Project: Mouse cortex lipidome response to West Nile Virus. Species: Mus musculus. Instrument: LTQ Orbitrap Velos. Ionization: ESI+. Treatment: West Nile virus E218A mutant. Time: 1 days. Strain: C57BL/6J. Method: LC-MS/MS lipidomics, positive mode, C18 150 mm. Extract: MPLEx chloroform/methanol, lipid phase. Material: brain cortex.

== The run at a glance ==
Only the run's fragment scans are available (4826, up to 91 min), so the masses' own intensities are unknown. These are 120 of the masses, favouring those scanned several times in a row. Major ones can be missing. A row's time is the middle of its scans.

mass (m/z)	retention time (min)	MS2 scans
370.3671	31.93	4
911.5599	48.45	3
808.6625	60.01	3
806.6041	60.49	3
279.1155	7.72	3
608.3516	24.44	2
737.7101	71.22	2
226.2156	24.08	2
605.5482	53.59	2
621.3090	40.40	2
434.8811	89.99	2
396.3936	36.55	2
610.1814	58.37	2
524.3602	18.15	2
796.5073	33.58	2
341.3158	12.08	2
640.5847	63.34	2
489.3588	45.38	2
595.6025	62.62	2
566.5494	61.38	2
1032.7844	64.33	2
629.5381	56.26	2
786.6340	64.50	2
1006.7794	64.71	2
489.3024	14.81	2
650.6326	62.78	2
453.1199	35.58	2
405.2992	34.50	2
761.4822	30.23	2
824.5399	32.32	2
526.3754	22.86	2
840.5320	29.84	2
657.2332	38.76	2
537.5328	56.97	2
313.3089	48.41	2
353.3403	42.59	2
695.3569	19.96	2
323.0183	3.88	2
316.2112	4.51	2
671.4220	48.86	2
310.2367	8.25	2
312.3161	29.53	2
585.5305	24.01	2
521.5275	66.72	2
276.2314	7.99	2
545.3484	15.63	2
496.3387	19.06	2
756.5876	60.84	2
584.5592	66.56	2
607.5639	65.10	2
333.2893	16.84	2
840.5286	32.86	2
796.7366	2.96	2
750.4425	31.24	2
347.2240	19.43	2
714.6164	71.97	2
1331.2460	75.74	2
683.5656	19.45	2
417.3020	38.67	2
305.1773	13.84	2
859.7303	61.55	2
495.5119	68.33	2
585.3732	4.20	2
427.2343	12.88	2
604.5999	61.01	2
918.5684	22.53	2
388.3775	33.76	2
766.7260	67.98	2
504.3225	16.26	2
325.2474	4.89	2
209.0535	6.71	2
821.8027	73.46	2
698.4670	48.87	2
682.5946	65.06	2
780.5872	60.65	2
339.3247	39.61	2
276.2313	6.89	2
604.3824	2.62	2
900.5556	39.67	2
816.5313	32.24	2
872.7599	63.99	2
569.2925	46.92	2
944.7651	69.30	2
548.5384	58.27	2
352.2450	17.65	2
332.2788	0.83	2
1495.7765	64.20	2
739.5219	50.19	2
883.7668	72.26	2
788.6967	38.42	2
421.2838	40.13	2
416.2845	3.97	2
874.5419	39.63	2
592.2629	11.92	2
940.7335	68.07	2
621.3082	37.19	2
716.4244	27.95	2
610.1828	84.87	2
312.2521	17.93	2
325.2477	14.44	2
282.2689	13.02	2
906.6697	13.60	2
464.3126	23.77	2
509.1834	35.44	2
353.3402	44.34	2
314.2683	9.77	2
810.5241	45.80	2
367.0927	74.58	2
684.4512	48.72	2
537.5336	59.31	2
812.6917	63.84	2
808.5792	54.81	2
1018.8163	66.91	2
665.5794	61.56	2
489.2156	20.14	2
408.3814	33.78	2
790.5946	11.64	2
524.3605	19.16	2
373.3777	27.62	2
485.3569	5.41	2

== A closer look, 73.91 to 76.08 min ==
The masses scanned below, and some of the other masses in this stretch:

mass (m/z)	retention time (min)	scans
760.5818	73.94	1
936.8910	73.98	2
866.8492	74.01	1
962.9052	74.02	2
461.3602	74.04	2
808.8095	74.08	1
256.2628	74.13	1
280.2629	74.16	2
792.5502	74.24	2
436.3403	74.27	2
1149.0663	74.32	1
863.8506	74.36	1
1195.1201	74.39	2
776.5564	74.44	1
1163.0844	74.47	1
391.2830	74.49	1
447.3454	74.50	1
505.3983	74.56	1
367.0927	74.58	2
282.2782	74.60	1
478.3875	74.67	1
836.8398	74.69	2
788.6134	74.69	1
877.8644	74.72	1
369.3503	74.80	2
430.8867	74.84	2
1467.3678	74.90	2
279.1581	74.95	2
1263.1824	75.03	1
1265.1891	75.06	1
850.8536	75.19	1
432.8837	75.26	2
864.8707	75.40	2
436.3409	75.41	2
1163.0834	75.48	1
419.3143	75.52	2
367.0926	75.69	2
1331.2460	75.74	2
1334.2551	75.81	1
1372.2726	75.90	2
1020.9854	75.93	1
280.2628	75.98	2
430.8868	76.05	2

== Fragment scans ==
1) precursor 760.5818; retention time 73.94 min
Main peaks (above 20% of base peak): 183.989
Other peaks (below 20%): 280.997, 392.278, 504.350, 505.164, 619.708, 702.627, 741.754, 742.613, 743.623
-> Ion formula C42H83NO8P+; adduct and structure open. This scan alone may not settle the call.

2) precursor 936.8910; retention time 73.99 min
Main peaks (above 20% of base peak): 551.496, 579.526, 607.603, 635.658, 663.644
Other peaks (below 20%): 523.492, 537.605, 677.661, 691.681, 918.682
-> Ion formula C59H118NO6+; adduct and structure open.

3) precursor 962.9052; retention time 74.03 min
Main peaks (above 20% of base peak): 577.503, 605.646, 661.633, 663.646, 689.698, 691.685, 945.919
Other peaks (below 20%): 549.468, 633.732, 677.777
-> Ion formula probably C61H120NO6+.

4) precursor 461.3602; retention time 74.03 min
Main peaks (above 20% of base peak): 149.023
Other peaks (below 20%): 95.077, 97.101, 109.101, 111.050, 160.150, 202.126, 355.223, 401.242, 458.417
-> Ion formula probably C29H49O4+.
Peak formulas, by exact mass:
  97.101 C7H13+
  109.101 C8H13+
  149.023 C8H5O3+
Candidates for C29H48O4 [M+H]+, with the chance of each:
  1-O-decyl 2-O-undecyl benzene-1,2-dicarboxylate, CCCCCCCCCCCOC(=O)c1ccccc1C(=O)OCCCCCCCCCC: 0.17
  1-O-decyl 2-O-(9-methyldecyl) benzene-1,2-dicarboxylate, CCCCCCCCCCOC(=O)c1ccccc1C(=O)OCCCCCCCCC(C)C: 0.06
  2-O-(8-methylnonyl) 1-O-undecyl benzene-1,2-dicarboxylate, CCCCCCCCCCCOC(=O)c1ccccc1C(=O)OCCCCCCCC(C)C: 0.04
  CCCCCCCCCCCCCCOC(=O)c1ccccc1C(=O)OC(C)CCC(C)C: 0.04
  1-O-hexadecyl 2-O-(3-methylbutyl) benzene-1,2-dicarboxylate, CCCCCCCCCCCCCCCCOC(=O)c1ccccc1C(=O)OCCC(C)C: 0.04
  not listed: 0.65

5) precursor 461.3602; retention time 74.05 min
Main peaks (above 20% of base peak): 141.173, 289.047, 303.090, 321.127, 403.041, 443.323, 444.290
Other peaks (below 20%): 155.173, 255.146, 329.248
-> Ion formula C29H49O4+; adduct and structure open. This scan alone may not settle the call. Some main peaks are unassigned, so the spectrum may be mixed.

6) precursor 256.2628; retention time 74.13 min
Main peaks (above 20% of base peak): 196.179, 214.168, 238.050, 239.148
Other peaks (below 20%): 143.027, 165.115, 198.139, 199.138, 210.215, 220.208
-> Ion formula probably C16H34NO+. Some main peaks are unassigned, so the spectrum may be mixed.

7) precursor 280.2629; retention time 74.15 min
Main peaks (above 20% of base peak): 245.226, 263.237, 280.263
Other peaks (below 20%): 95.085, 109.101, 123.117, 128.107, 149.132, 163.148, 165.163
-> Likely formula C18H33NO ([M+H]+, ion C18H34NO+).
Peak formulas, by exact mass:
  95.085 C7H11+
  109.101 C8H13+
  123.117 C9H15+
  128.107 C7H14NO+
  149.132 C11H17+
  163.148 C12H19+
  165.163 C12H21+
  245.226 C18H29+
  263.237 C18H31O+
  280.263 precursor

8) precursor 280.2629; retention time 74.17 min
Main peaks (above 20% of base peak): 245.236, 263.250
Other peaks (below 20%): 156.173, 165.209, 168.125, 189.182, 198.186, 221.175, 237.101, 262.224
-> Ion formula C18H34NO+; adduct and structure open. This scan alone may not settle the call. Some main peaks are unassigned, so the spectrum may be mixed.

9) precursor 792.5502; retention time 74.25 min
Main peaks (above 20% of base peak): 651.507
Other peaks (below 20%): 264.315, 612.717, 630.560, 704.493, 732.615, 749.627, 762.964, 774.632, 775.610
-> Ion formula C45H79NO8P+; adduct and structure open. This scan alone may not settle the call.

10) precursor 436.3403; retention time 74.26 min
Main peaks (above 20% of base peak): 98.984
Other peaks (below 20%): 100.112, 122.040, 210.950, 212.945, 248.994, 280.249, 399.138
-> Ion formula probably C26H46NO4+. This scan alone may not settle the call. Some main peaks are unassigned, so the spectrum may be mixed.

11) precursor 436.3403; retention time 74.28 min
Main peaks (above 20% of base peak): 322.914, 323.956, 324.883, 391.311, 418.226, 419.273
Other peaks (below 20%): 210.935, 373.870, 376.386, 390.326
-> Ion formula probably C26H46NO4+. This scan alone may not settle the call. Some main peaks are unassigned, so the spectrum may be mixed.

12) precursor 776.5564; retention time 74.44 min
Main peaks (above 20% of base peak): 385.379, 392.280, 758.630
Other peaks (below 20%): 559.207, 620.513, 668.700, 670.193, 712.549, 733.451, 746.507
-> Tentatively the lipid PE 40:5 (C45H80NO8P, [M+H-H2O]+).
Peak formulas, by exact mass:
  392.280 C23H38NO4+

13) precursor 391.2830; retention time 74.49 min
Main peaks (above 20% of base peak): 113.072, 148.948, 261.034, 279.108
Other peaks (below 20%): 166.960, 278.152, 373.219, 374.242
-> Ion formula probably C24H39O4+. This scan alone may not settle the call. Some main peaks are unassigned, so the spectrum may be mixed.

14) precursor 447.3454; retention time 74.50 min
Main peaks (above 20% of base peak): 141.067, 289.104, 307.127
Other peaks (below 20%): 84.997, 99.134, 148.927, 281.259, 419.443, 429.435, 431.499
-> Ion formula probably C28H47O4+. This scan alone may not settle the call. Some main peaks are unassigned, so the spectrum may be mixed.

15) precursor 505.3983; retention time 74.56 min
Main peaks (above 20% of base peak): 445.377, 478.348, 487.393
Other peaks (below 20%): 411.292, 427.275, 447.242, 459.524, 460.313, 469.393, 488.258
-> Ion formula probably C30H53N2O4+.

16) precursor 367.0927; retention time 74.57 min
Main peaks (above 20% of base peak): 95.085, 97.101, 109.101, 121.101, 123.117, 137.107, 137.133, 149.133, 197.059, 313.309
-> By mass alone: 137.133 C10H17+, 137.107 C8H13N2+, 123.117 C9H15+, 121.101 C9H13+, 109.101 C8H13+, 97.101 C7H13+, 95.085 C7H11+. Formula: undetermined. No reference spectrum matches.

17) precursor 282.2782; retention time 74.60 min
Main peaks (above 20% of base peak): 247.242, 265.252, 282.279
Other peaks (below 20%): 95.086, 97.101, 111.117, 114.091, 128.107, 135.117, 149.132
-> Tentatively the lipid FA 18:1 amide (C18H35NO, [M+H]+).
Peak formulas, by exact mass:
  95.086 C7H11+
  97.101 C7H13+
  111.117 C8H15+
  114.091 C6H12NO+
  128.107 C7H14NO+
  135.117 C10H15+
  149.132 C11H17+
  247.242 C18H31+
  265.252 C18H33O+
  282.279 precursor

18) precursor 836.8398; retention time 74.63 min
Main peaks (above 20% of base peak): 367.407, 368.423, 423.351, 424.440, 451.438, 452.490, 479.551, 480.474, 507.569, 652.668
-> Ion formula probably C54H110NO4+. This scan alone may not settle the call.

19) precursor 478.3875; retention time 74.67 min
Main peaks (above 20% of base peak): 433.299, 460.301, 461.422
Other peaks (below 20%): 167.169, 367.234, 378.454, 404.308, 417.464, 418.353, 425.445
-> Ion formula probably C29H52NO4+. This scan alone may not settle the call.

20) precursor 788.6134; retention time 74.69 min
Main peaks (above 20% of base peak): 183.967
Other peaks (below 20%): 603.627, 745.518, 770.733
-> Ion formula probably C44H87NO8P+. This scan alone may not settle the call.

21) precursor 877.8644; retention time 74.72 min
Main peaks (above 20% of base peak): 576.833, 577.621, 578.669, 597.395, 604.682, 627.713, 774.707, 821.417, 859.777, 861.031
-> Ion formula probably C56H113N2O4+. This ion alone may not settle the call.

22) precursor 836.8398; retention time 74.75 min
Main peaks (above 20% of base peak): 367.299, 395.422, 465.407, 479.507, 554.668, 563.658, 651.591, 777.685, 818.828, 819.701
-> Ion formula probably C54H110NO4+.

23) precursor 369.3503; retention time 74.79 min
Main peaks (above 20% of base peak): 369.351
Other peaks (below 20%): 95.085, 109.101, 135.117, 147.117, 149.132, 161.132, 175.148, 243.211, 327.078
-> Ion formula C27H45+; adduct and structure open.
Peak formulas, by exact mass:
  95.085 C7H11+
  109.101 C8H13+
  135.117 C10H15+
  147.117 C11H15+
  149.132 C11H17+
  161.132 C12H17+
  175.148 C13H19+
  243.211 C18H27+
  369.351 precursor

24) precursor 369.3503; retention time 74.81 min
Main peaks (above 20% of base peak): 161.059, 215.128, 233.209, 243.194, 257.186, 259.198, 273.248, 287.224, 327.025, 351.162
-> Ion formula C27H45+; adduct and structure open. This scan alone may not settle the call. Some main peaks are unassigned, so the spectrum may be mixed.

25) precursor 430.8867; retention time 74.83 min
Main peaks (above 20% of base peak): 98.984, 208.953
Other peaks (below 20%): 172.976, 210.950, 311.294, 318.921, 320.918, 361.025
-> Likely inorganic or metal-containing ion.

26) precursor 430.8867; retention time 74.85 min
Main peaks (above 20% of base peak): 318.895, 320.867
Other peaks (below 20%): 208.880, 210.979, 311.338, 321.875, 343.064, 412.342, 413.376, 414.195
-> Likely inorganic or metal-containing ion. This scan alone may not settle the call.

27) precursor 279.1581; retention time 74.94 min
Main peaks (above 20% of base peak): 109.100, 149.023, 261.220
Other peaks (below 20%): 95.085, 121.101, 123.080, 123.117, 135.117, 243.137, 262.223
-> Likely formula C16H22O4 ([M+H]+, ion C16H23O4+). Class: Benzene and substituted derivatives.
Peak formulas, by exact mass:
  95.085 C7H11+
  109.100 C8H13+
  121.101 C9H13+
  123.080 C8H11O+
  123.117 C9H15+
  135.117 C10H15+
  149.023 C8H5O3+
  243.137 C16H19O2+
Candidates for C16H22O4 [M+H]+, with the chance of each:
  Dibutyl phthalate, CCCCOC(=O)c1ccccc1C(=O)OCCCC: 0.09
  Octyl hydrogen phthalate, CCCCCCCCOC(=O)c1ccccc1C(=O)O: 0.03
  not listed: 0.88

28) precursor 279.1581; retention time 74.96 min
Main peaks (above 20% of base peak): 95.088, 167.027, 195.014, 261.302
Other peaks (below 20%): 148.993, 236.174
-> Ion formula C16H23O4+; adduct and structure open. This scan alone may not settle the call.

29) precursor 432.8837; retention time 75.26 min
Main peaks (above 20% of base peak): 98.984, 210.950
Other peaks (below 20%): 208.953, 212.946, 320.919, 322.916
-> Likely inorganic or metal-containing ion.

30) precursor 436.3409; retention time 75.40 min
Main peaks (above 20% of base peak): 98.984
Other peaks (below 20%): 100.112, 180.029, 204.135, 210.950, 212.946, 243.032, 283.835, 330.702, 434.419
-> Ion formula probably C26H46NO4+. This scan alone may not settle the call. Some main peaks are unassigned, so the spectrum may be mixed.

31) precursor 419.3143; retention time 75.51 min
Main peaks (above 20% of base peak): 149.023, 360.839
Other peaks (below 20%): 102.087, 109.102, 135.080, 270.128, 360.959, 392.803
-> Likely formula C26H42O4 ([M+H]+, ion C26H43O4+).
Peak formulas, by exact mass:
  109.102 C8H13+
  135.080 C9H11O+
  149.023 C8H5O3+

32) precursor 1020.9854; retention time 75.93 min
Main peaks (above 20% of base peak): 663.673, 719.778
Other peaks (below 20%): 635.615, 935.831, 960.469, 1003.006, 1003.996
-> Ion formula C65H130NO6+; adduct and structure open.

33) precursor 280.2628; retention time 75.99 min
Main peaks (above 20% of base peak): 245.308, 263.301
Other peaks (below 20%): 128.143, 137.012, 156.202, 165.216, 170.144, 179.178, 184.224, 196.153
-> Ion formula C18H34NO+; adduct and structure open. This scan alone may not settle the call. Some main peaks are unassigned, so the spectrum may be mixed.

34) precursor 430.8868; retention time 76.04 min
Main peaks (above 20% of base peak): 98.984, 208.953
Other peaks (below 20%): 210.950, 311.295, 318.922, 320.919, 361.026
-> Likely inorganic or metal-containing ion.

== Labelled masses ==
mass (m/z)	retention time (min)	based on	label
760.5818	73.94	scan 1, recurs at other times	probably C42H83NO8P+ (perhaps background, or a peak's tail)
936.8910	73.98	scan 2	probably C59H118NO6+
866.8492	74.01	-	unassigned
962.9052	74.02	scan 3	tentatively C61H120NO6+
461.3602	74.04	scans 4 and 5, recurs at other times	tentatively C29H49O4+ (perhaps background, or a peak's tail)
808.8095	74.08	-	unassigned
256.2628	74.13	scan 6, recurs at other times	tentatively C16H34NO+ (the spectrum may be mixed) (perhaps background, or a peak's tail)
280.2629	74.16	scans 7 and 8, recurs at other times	probably C18H33NO [M+H]+ (perhaps background, or a peak's tail)
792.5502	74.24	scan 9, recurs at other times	probably C45H79NO8P+ (perhaps background, or a peak's tail)
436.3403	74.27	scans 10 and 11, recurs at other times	tentatively C26H46NO4+ (the spectrum may be mixed) (perhaps background, or a peak's tail)
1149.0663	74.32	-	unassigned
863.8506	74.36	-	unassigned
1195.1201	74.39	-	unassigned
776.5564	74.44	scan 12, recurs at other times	tentatively PE 40:5, C45H80NO8P [M+H-H2O]+ (perhaps background, or a peak's tail)
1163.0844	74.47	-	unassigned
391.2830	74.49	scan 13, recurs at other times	tentatively C24H39O4+ (the spectrum may be mixed) (perhaps background, or a peak's tail)
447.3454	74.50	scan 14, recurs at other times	tentatively C28H47O4+ (the spectrum may be mixed) (perhaps background, or a peak's tail)
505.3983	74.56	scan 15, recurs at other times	tentatively C30H53N2O4+ (perhaps background, or a peak's tail)
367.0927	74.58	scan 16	unassigned
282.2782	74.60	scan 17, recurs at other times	tentatively FA 18:1 amide, C18H35NO [M+H]+, usually a lab contaminant (perhaps background, or a peak's tail)
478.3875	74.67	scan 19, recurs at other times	tentatively C29H52NO4+ (perhaps background, or a peak's tail)
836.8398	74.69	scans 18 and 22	tentatively C54H110NO4+
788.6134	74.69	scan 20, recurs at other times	tentatively C44H87NO8P+ (perhaps background, or a peak's tail)
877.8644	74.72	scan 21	tentatively C56H113N2O4+
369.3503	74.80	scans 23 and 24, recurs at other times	C27H45+ (perhaps background, or a peak's tail)
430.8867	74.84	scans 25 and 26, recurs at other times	probably an inorganic or metal-containing ion (perhaps background, or a peak's tail)
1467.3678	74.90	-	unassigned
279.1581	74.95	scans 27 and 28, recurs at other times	probably C16H22O4 [M+H]+ (perhaps background, or a peak's tail)
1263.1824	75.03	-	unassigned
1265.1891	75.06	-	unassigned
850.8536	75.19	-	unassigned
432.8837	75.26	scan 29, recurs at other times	probably an inorganic or metal-containing ion (perhaps background, or a peak's tail)
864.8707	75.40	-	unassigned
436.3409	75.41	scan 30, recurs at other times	tentatively C26H46NO4+ (the spectrum may be mixed) (perhaps background, or a peak's tail)
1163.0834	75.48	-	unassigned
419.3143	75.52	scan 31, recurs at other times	probably C26H42O4 [M+H]+ (perhaps background, or a peak's tail)
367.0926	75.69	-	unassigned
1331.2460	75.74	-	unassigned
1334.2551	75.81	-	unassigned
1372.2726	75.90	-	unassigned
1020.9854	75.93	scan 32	probably C65H130NO6+
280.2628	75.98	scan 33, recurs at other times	probably C18H34NO+ (the spectrum may be mixed) (perhaps background, or a peak's tail)
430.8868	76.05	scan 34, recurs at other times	probably an inorganic or metal-containing ion (perhaps background, or a peak's tail)